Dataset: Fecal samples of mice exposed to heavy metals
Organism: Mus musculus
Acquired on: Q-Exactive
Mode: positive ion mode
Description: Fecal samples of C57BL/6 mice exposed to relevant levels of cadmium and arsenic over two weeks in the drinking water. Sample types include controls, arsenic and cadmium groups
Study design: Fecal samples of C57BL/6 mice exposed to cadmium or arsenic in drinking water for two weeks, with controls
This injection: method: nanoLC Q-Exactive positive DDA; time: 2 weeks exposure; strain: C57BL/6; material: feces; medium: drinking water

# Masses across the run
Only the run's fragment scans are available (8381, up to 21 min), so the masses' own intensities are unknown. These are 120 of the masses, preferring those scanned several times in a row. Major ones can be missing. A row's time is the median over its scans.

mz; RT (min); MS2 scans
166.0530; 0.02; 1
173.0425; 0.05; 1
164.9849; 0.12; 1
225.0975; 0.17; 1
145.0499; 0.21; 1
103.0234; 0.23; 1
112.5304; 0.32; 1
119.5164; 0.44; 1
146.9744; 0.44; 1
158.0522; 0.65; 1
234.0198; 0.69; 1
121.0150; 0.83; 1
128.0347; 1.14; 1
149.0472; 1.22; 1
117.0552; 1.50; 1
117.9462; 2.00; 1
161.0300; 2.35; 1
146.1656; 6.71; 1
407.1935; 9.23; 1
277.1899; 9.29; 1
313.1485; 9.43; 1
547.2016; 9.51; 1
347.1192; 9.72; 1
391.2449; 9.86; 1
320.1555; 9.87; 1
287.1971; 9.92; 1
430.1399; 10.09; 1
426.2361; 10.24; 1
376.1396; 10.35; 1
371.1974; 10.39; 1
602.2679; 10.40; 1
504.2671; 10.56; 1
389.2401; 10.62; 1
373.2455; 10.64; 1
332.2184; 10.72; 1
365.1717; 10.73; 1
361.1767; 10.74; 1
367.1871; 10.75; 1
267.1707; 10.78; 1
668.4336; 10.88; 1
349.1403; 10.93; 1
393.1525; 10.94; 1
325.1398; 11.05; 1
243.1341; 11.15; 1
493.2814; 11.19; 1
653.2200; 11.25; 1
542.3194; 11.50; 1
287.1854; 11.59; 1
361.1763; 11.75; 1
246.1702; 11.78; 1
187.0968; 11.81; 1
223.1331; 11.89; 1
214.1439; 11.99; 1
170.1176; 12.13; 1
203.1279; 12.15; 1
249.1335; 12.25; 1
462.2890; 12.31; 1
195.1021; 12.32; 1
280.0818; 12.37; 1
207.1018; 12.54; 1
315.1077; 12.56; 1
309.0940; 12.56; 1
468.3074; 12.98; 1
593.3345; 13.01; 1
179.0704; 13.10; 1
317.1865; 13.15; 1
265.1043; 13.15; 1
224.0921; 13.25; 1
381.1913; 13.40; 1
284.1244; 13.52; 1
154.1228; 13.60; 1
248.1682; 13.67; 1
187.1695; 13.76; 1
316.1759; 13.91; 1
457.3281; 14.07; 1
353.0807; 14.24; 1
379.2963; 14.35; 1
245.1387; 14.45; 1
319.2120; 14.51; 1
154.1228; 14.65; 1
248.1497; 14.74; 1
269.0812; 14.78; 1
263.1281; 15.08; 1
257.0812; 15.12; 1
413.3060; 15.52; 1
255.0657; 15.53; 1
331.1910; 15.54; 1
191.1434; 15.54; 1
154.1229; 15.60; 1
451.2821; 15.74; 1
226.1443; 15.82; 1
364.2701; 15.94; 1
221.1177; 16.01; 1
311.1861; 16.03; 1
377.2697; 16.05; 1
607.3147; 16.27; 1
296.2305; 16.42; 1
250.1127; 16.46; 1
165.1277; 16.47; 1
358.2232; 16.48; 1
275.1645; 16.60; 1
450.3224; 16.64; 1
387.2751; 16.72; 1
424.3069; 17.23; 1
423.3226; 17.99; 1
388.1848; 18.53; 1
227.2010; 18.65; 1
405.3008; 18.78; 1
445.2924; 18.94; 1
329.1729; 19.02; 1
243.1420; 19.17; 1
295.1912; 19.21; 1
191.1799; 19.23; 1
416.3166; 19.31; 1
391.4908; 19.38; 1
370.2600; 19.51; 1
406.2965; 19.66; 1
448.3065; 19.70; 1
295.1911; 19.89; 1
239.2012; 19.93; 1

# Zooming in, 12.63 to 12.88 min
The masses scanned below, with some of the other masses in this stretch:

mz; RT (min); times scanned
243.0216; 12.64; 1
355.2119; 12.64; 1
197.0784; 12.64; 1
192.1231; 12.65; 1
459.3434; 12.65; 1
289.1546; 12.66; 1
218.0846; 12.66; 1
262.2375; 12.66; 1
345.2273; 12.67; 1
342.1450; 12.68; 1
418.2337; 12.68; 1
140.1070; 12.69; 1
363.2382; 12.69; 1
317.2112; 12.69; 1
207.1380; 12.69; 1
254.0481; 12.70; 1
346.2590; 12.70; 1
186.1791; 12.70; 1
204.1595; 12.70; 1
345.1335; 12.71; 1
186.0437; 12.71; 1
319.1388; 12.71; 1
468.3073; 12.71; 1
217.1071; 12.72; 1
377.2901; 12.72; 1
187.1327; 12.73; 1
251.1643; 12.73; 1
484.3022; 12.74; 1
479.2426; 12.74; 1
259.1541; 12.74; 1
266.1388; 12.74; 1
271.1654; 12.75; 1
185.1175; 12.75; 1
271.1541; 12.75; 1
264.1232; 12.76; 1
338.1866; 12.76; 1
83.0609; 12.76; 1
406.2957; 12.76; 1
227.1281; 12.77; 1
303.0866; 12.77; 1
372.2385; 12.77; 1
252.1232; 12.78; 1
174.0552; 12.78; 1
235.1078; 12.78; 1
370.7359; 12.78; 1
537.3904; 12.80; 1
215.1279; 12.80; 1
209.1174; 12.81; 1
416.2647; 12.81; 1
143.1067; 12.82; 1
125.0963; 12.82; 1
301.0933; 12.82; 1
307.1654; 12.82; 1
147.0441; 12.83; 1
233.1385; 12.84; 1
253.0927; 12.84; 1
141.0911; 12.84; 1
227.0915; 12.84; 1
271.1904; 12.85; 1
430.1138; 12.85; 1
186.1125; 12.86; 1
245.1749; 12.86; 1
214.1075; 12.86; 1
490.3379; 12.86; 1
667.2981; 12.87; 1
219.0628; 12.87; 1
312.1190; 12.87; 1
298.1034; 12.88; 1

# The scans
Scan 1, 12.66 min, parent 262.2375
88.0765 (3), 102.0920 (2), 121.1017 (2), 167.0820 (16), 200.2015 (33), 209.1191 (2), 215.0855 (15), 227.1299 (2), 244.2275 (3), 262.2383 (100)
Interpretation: [M+H]+ of C14H31NO3; a weak lead is 2-[2-(2-hydroxyethoxy)ethyl-octylamino]ethanol, CCCCCCCCN(CCO)CCOCCO or something close to it. Estimated probability 0.50.
Chance of each structure for C14H31NO3 [M+H]+:
- 31% 2-[2-(2-hydroxyethoxy)ethyl-octylamino]ethanol, CCCCCCCCN(CCO)CCOCCO
- 69% not listed
Peak formulas, by exact mass:
- 262.2383 C14H32NO3+ (precursor)
- 244.2275 C14H30NO2+
- 200.2015 C12H26NO+
- 121.1017 C9H13+
- 102.0920 C5H12NO+
- 88.0765 C4H10NO+

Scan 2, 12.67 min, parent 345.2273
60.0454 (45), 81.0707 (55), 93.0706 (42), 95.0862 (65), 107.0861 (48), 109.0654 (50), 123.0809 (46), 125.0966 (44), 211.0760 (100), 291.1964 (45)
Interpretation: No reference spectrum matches. Formula: undetermined. Precursor loses 3 H2O to 291.1964. Small ions: 125.0966 C8H13O+, 123.0809 C8H11O+, 109.0654 C7H9O+, 107.0861 C8H11+, 95.0862 C7H11+, 93.0706 C7H9+, 81.0707 C6H9+, 60.0454 C2H6NO+.

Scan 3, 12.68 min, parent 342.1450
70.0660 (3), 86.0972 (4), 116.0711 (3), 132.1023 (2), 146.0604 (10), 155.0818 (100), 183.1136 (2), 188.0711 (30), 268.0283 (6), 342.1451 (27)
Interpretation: Best ion formula, uncertain: C18H20N3O4+. Estimated probability 0.51.
Peak formulas, by exact mass:
- 342.1451 C18H20N3O4+ (precursor)
- 188.0711 C11H10NO2+
- 155.0818 C7H11N2O2+
- 146.0604 C9H8NO+
- 86.0972 C5H12N+

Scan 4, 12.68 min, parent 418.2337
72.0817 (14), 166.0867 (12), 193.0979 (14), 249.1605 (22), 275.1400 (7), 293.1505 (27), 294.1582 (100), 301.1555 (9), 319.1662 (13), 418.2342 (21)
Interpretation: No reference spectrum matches. Ranked ion formulas (unconfirmed): C22H32N3O5+, score 0.45. Small ions: 72.0817 C4H10N+.

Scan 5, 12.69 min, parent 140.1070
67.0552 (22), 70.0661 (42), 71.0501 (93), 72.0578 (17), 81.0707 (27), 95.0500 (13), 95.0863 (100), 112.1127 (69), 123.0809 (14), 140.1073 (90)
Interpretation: Composition C8H14NO+; not identified further. Estimated probability 0.99.
Peak formulas, by exact mass:
- 140.1073 C8H14NO+ (precursor)
- 123.0809 C8H11O+
- 112.1127 C7H14N+
- 95.0863 C7H11+
- 95.0500 C6H7O+
- 81.0707 C6H9+
- 71.0501 C4H7O+
- 70.0661 C4H8N+
- 67.0552 C5H7+

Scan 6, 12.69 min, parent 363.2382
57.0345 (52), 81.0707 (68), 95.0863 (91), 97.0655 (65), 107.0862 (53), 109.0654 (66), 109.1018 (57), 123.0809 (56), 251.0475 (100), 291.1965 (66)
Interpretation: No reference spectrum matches. Formula: undetermined. Small ions: 123.0809 C8H11O+, 109.1018 C8H13+, 109.0654 C7H9O+, 107.0862 C8H11+, 97.0655 C6H9O+, 95.0863 C7H11+, 81.0707 C6H9+.

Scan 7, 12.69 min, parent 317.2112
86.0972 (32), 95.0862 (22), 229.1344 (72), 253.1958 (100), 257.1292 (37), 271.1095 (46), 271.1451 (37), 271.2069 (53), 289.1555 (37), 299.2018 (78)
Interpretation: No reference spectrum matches. Formula: undetermined. Precursor loses H2O to 299.2018, CH2O2 to 271.2069, CH2O2 + H2O to 253.1958. Small ions: 95.0862 C7H11+, 86.0972 C5H12N+.

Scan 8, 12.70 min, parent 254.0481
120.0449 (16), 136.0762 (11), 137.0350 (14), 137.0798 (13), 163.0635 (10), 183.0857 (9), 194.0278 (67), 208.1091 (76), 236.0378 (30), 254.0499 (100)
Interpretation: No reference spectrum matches. Formula: undetermined. Precursor loses H2O to 236.0378, C2H4O2 to 194.0278. Small ions: 136.0762 C8H10NO+.

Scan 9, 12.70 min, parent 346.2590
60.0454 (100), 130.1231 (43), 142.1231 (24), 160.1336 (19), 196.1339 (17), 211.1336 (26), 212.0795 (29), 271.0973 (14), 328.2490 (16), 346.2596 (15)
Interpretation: Best ion formula, uncertain: C18H36NO5+. A better scan would help confirm this. Estimated probability 0.86.
Peak formulas, by exact mass:
- 346.2596 C18H36NO5+ (precursor)
- 328.2490 C18H34NO4+
- 160.1336 C8H18NO2+

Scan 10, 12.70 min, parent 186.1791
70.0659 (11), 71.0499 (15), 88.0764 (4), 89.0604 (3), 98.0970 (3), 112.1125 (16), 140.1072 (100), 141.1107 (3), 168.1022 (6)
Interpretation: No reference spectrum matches. Formula: undetermined.

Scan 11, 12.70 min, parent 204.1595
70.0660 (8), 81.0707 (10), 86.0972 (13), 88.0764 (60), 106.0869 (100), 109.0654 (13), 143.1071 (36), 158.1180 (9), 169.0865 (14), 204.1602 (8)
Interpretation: [M+H]+ of C10H21NO3, probably N,N-bis(2-hydroxyethyl)hexanamide, CCCCCC(=O)N(CCO)CCO. Estimated probability 0.73. Class: Fatty Acyls.
Chance of each structure for C10H21NO3 [M+H]+:
- 73% N,N-bis(2-hydroxyethyl)hexanamide, CCCCCC(=O)N(CCO)CCO
- 27% not listed
Peak formulas, by exact mass:
- 204.1602 C10H22NO3+ (precursor)
- 158.1180 C8H16NO2+
- 143.1071 C8H15O2+
- 109.0654 C7H9O+
- 106.0869 C4H12NO2+
- 88.0764 C4H10NO+
- 86.0972 C5H12N+
- 81.0707 C6H9+
- 70.0660 C4H8N+

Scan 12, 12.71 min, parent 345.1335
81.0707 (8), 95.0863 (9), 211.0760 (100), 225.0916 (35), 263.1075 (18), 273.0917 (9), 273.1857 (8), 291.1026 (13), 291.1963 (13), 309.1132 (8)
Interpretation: C19H21O6+; most likely C19H20O6 as [M+H]+. No structure assigned. Estimated probability 0.79.
Chance of each structure for C19H20O6 [M+H]+:
- 5% carpinontriol B, O=C1CCc2ccc(O)c(c2)-c2cc(ccc2O)CC(O)C(O)C1O
- 5% O=C1CC(O)Cc2ccc(O)c(c2)-c2cc(ccc2O)CC(O)C1O
- 4% Carpinontriol A, O=C1CC(O)C(O)Cc2ccc(O)c(c2)-c2cc(ccc2O)CC1O
- 86% not listed
Peak formulas, by exact mass:
- 309.1132 C19H17O4+
- 291.1026 C19H15O3+
- 273.0917 C19H13O2+
- 263.1075 C18H15O2+
- 225.0916 C15H13O2+
- 211.0760 C14H11O2+
- 95.0863 C7H11+
- 81.0707 C6H9+

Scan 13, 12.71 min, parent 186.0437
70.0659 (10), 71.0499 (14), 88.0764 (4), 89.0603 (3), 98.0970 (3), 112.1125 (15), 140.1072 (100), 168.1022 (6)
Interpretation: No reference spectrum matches. Formula: undetermined. Small ions: 71.0499 C4H7O+, 70.0659 C4H8N+.

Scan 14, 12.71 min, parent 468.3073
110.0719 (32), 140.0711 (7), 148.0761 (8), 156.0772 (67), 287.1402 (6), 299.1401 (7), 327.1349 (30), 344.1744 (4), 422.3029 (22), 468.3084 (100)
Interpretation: C24H42N3O6+; most likely C24H41N3O6 as [M+H]+. No structure assigned. Estimated probability 0.82.
Peak formulas, by exact mass:
- 468.3084 C24H42N3O6+ (precursor)
- 422.3029 C23H40N3O4+
- 156.0772 C6H10N3O2+
- 148.0761 C9H10NO+
- 140.0711 C7H10NO2+
- 110.0719 C5H8N3+

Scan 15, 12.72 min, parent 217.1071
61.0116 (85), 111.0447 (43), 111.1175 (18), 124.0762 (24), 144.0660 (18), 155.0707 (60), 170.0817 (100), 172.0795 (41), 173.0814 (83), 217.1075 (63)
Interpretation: Best ion formula, uncertain: C9H14N4NaO+.

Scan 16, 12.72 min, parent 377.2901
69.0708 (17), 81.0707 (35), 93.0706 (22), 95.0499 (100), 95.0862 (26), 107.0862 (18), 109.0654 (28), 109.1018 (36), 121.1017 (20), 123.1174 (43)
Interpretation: Composition C20H41O6+; not identified further. This ion alone may not settle the call. Estimated probability 0.93.
Peak formulas, by exact mass:
- 123.1174 C9H15+
- 121.1017 C9H13+
- 109.1018 C8H13+
- 109.0654 C7H9O+
- 107.0862 C8H11+
- 95.0862 C7H11+
- 95.0499 C6H7O+
- 93.0706 C7H9+
- 81.0707 C6H9+
- 69.0708 C5H9+

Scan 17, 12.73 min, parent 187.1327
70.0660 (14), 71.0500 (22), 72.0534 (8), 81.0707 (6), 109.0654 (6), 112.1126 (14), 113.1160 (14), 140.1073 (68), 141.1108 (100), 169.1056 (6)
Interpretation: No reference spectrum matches. Formula: undetermined. Small ions: 112.1126 C7H14N+, 81.0707 C6H9+, 71.0500 C4H7O+.

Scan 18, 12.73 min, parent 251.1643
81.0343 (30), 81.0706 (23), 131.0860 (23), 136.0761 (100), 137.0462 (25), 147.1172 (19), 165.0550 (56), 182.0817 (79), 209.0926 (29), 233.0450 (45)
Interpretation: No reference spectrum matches. Formula: undetermined. Small ions: 147.1172 C11H15+, 131.0860 C10H11+, 81.0706 C6H9+, 81.0343 C5H5O+.

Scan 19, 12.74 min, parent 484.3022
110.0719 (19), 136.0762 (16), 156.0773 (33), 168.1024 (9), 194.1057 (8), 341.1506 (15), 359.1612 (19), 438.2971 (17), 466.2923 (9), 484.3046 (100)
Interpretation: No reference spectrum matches. Ranked ion formulas (unconfirmed): C24H42N3O7+, score 0.58. The first would be C24H41N3O7 as [M+H]+. If C24H42N3O7+: fragments: 466.2923 C24H40N3O6+, 438.2971 C23H40N3O5+, 168.1024 C9H14NO2+, 156.0773 C6H10N3O2+, 136.0762 C8H10NO+, 110.0719 C5H8N3+. Precursor loses H2O to 466.2923, CH2O2 to 438.2971.

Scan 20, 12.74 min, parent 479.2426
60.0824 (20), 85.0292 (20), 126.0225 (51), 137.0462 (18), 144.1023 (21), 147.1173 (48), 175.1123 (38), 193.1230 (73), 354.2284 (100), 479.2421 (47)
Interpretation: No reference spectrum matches. Ranked ion formulas (unconfirmed): C21H39N2O8S+, score 0.08. Small ions: 147.1173 C11H15+, 137.0462 C5H5N4O+, 85.0292 C4H5O2+.

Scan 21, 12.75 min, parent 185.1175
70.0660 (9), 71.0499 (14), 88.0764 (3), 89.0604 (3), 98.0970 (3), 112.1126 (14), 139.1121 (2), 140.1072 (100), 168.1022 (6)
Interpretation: C10H17O3+; most likely C10H16O3 as [M+H]+. No structure assigned. Some main peaks are unassigned, so the spectrum may be mixed.

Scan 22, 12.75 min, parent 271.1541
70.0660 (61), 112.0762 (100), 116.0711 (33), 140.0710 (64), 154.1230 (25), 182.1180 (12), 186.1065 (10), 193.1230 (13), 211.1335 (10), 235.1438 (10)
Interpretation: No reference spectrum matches. Formula: undetermined. Small ions: 112.0762 C6H10NO+, 70.0660 C4H8N+.

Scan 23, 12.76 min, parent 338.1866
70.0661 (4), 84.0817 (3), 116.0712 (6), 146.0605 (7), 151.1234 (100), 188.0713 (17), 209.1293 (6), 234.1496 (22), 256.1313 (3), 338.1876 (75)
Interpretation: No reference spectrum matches. Ranked ion formulas (unconfirmed): C20H24N3O2+, score 0.61. The first would be C20H23N3O2 as [M+H]+. If C20H24N3O2+: assigned ions: 234.1496 C14H20NO2+, 209.1293 C11H17N2O2+, 188.0713 C11H10NO2+, 151.1234 C9H15N2+, 146.0605 C9H8NO+, 116.0712 C5H10NO2+.

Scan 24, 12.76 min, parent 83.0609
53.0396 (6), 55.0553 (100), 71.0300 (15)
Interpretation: C4H7N2+; most likely C4H6N2 as [M+H]+. No structure assigned.

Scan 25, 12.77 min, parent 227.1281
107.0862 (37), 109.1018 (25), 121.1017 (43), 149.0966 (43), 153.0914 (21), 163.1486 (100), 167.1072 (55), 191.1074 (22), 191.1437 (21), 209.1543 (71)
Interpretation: C12H19O4+; most likely C12H18O4 as [M+H]+. No structure assigned. A better scan would help confirm this. Estimated probability 0.88.
Peak formulas, by exact mass:
- 191.1074 C12H15O2+
- 167.1072 C10H15O2+
- 153.0914 C9H13O2+
- 149.0966 C10H13O+
- 121.1017 C9H13+
- 109.1018 C8H13+
- 107.0862 C8H11+

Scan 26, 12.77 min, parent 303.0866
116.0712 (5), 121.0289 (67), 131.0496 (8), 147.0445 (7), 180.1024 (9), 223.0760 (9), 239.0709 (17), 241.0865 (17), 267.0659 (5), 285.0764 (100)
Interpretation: C16H15O6+; most likely C16H14O6 as [M+H]+. No structure assigned. Estimated probability 0.86.
Peak formulas, by exact mass:
- 285.0764 C16H13O5+
- 267.0659 C16H11O4+
- 241.0865 C15H13O3+
- 239.0709 C15H11O3+
- 223.0760 C15H11O2+
- 147.0445 C9H7O2+
- 131.0496 C9H7O+
- 121.0289 C7H5O2+

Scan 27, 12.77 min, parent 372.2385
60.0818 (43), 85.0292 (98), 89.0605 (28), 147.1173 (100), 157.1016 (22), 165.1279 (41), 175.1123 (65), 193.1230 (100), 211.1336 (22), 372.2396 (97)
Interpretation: Lipid: CAR 12:2;O2 (C19H33NO6, [M+H]+).
Peak formulas, by exact mass:
- 372.2396 C19H34NO6+ (precursor)
- 211.1336 C12H19O3+
- 193.1230 C12H17O2+
- 175.1123 C12H15O+
- 165.1279 C11H17O+
- 157.1016 C12H13+
- 147.1173 C11H15+
- 89.0605 C4H9O2+
- 85.0292 C4H5O2+
- 60.0818 C3H10N+

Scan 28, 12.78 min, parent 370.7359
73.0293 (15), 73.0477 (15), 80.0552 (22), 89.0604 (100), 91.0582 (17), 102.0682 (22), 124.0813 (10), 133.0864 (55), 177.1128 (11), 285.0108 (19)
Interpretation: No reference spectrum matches. Formula: undetermined. Small ions: 133.0864 C6H13O3+, 89.0604 C4H9O2+, 73.0293 C3H5O2+.

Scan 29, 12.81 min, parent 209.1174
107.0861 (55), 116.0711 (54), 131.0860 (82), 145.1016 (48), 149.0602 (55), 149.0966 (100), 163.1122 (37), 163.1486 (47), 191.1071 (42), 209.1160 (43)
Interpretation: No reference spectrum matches. Formula: undetermined. Precursor loses H2O to 191.1071, CH2O2 to 163.1122, C2H4O2 to 149.0966, CH2O2 + H2O to 145.1016. Small ions: 145.1016 C11H13+, 131.0860 C10H11+, 107.0861 C8H11+.

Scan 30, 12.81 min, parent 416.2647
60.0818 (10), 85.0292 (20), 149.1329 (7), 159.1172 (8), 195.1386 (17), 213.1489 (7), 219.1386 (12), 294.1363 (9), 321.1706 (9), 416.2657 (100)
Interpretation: C21H38NO7+; most likely C21H37NO7 as [M+H]+. No structure assigned. Estimated probability 0.93. Class: Fatty Acyls.
Peak formulas, by exact mass:
- 416.2657 C21H38NO7+ (precursor)
- 321.1706 C18H25O5+
- 219.1386 C14H19O2+
- 213.1489 C12H21O3+
- 195.1386 C12H19O2+
- 159.1172 C12H15+
- 149.1329 C11H17+
- 85.0292 C4H5O2+
- 60.0818 C3H10N+

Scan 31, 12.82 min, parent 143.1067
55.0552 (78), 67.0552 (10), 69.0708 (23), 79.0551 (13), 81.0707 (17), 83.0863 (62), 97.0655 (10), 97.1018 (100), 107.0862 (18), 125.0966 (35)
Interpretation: C8H15O2+; most likely C8H14O2 as [M+H]+. No structure assigned. Estimated probability 0.82.
Peak formulas, by exact mass:
- 125.0966 C8H13O+
- 107.0862 C8H11+
- 97.1018 C7H13+
- 97.0655 C6H9O+
- 83.0863 C6H11+
- 81.0707 C6H9+
- 79.0551 C6H7+
- 69.0708 C5H9+
- 67.0552 C5H7+
- 55.0552 C4H7+

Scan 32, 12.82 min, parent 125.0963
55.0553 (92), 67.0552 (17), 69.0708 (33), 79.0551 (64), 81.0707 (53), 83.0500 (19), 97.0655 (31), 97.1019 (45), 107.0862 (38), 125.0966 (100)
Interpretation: C8H13O+; most likely C8H12O as [M+H]+. No structure assigned. Estimated probability 0.77.
Peak formulas, by exact mass:
- 125.0966 C8H13O+ (precursor)
- 107.0862 C8H11+
- 97.1019 C7H13+
- 97.0655 C6H9O+
- 83.0500 C5H7O+
- 81.0707 C6H9+
- 79.0551 C6H7+
- 69.0708 C5H9+
- 67.0552 C5H7+
- 55.0553 C4H7+

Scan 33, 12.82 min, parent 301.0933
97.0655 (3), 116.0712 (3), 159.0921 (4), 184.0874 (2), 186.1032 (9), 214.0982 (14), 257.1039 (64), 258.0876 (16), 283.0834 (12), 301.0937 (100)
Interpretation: [M+H]+ of C14H12N4O4; a weak lead is 2-(7,8-dimethyl-2,4-dioxobenzo[g]pteridin-10-yl)acetic acid, Cc1cc2nc3c(=O)[nH]c(=O)nc-3n(CC(=O)O)c2cc1C or something close to it. Estimated probability 0.51.
Chance of each structure for C14H12N4O4 [M+H]+:
- 33% 2-(7,8-dimethyl-2,4-dioxobenzo[g]pteridin-10-yl)acetic acid, Cc1cc2nc3c(=O)[nH]c(=O)nc-3n(CC(=O)O)c2cc1C
- 67% not listed
Peak formulas, by exact mass:
- 301.0937 C14H13N4O4+ (precursor)
- 283.0834 C14H11N4O3+
- 257.1039 C13H13N4O2+
- 214.0982 C12H12N3O+
- 186.1032 C11H12N3+
- 159.0921 C10H11N2+
- 97.0655 C6H9O+

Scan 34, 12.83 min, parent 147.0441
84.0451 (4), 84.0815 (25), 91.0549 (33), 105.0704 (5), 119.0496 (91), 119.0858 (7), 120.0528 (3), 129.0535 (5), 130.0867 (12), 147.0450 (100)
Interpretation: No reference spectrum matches. Formula: undetermined. Precursor loses CO to 119.0496. Small ions: 91.0549 C7H7+, 84.0815 C5H10N+.

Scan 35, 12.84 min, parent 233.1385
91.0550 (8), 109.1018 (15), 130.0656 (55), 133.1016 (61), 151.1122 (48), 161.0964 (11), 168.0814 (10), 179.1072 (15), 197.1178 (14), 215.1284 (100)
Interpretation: C11H21O5+; most likely C11H20O5 as [M+H]+. No structure assigned. Estimated probability 0.95.
Chance of each structure for C11H20O5 [M+H]+:
- 45% 3-hydroxyundecanedioic acid, O=C(O)CCCCCCCC(O)CC(=O)O
- 55% not listed
Peak formulas, by exact mass:
- 215.1284 C11H19O4+
- 197.1178 C11H17O3+
- 179.1072 C11H15O2+
- 161.0964 C11H13O+
- 151.1122 C10H15O+
- 133.1016 C10H13+
- 109.1018 C8H13+
- 91.0550 C7H7+

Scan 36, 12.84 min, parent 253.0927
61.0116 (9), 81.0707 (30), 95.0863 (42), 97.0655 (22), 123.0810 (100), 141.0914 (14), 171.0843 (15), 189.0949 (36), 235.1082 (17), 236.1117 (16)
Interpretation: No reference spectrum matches. Ranked ion formulas (unconfirmed): C10H21O3S2+, score 0.15.

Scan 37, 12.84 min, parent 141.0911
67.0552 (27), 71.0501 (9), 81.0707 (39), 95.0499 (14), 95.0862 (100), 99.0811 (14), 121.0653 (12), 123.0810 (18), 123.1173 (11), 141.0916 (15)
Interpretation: C8H13O2+; most likely C8H12O2 as [M+H]+. No structure assigned. Estimated probability 0.81.
Peak formulas, by exact mass:
- 141.0916 C8H13O2+ (precursor)
- 123.0810 C8H11O+
- 99.0811 C6H11O+
- 95.0862 C7H11+
- 95.0499 C6H7O+
- 81.0707 C6H9+
- 71.0501 C4H7O+
- 67.0552 C5H7+

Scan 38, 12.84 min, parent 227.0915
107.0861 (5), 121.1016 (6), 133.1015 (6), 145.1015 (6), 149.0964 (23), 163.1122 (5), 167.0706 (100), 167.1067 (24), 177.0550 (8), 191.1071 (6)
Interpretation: Best ion formula, uncertain: C11H15O5+. A better scan would help confirm this. Estimated probability 0.87.
Peak formulas, by exact mass:
- 177.0550 C10H9O3+
- 167.0706 C9H11O3+
- 149.0964 C10H13O+
- 121.1016 C9H13+
- 107.0861 C8H11+

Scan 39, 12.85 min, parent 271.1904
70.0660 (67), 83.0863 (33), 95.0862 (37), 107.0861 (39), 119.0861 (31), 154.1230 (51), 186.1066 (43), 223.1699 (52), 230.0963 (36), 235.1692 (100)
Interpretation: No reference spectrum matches. Formula: undetermined. Precursor loses 2 H2O to 235.1692. Small ions: 107.0861 C8H11+, 95.0862 C7H11+, 83.0863 C6H11+, 70.0660 C4H8N+.

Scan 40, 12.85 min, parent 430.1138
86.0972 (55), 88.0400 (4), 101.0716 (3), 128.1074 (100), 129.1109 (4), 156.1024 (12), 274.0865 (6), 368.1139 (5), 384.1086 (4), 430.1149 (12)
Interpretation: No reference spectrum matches. Ranked ion formulas (unconfirmed): C13H24N3O11S+, score 0.26. Small ions: 128.1074 C7H14NO+, 86.0972 C5H12N+.

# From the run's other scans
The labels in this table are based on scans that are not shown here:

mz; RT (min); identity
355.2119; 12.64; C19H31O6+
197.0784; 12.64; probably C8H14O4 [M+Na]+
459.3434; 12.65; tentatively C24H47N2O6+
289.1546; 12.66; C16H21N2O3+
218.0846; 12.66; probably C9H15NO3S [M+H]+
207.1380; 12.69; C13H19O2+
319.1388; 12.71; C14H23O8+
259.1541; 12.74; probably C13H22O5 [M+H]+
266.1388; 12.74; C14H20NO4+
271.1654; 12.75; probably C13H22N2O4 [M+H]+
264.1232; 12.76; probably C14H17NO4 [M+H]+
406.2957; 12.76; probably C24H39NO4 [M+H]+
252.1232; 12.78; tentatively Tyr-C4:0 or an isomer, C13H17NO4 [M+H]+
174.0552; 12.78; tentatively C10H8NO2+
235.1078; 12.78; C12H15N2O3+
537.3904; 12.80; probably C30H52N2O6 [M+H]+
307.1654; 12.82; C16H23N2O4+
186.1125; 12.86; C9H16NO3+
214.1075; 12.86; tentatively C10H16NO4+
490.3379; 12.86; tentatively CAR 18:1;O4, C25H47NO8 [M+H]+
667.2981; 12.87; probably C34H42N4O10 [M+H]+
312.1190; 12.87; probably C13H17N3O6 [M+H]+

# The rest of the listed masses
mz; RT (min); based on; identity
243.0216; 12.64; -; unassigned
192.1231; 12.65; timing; probably [M+NH4]+ of the molecule that gives 197.0784 (C8H14O4)
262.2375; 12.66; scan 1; tentatively 2-[2-(2-hydroxyethoxy)ethyl-octylamino]ethanol or an isomer, C14H31NO3 [M+H]+, usually a lab contaminant
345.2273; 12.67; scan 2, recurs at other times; unassigned (perhaps background, or a peak's tail)
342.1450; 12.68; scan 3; tentatively C18H20N3O4+
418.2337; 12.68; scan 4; unassigned
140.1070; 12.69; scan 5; C8H14NO+
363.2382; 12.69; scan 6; unassigned
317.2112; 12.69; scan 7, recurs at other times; unassigned (perhaps background, or a peak's tail)
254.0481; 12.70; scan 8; unassigned
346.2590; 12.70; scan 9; tentatively C18H36NO5+
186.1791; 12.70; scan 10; unassigned
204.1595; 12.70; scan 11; likely N,N-bis(2-hydroxyethyl)hexanamide, C10H21NO3 [M+H]+, usually a lab contaminant
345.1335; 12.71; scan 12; probably C19H20O6 [M+H]+
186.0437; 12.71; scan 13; unassigned
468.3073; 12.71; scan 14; probably C24H41N3O6 [M+H]+
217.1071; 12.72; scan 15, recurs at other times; tentatively C9H14N4NaO+ (perhaps background, or a peak's tail)
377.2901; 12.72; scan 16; probably C20H41O6+
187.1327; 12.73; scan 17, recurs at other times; unassigned (perhaps background, or a peak's tail)
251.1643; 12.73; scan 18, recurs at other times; unassigned (perhaps background, or a peak's tail)
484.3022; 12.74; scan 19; unassigned
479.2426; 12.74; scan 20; unassigned
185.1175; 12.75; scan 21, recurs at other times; probably C10H16O3 [M+H]+ (the spectrum may be mixed) (perhaps background, or a peak's tail)
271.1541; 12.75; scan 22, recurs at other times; unassigned (perhaps background, or a peak's tail)
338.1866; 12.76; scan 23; unassigned
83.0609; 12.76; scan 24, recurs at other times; probably C4H6N2 [M+H]+ (perhaps background, or a peak's tail)
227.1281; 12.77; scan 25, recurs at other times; probably C12H18O4 [M+H]+ (perhaps background, or a peak's tail)
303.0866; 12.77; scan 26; probably C16H14O6 [M+H]+
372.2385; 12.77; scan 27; CAR 12:2;O2, C19H33NO6 [M+H]+
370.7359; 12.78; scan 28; unassigned
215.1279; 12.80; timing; probably [M+H-H2O]+ of the molecule that gives 233.1385 (C11H20O5)
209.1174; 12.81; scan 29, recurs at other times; unassigned (perhaps background, or a peak's tail)
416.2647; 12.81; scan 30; probably C21H37NO7 [M+H]+
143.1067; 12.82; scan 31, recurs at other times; probably C8H14O2 [M+H]+ (perhaps background, or a peak's tail)
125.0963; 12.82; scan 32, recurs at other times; probably C8H12O [M+H]+ (perhaps background, or a peak's tail)
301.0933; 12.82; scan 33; tentatively 2-(7,8-dimethyl-2,4-dioxobenzo[g]pteridin-10-yl)acetic acid or an isomer, C14H12N4O4 [M+H]+
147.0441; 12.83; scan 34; unassigned
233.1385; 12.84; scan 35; probably C11H20O5 [M+H]+
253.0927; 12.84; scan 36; unassigned
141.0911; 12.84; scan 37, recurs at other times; probably C8H12O2 [M+H]+ (perhaps background, or a peak's tail)
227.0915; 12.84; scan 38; tentatively C11H15O5+
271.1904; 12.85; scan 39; unassigned
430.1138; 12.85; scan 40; unassigned
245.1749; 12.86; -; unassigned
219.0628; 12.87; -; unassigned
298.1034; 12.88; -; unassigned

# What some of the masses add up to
- At 12.64 min, 2 masses probably come from one molecule, C8H14O4: 197.0784 [M+Na]+ and 192.1231 [M+NH4]+.
- At 12.84 min, 2 masses probably come from one molecule, C11H20O5: 233.1385 [M+H]+ and 215.1279 [M+H-H2O]+.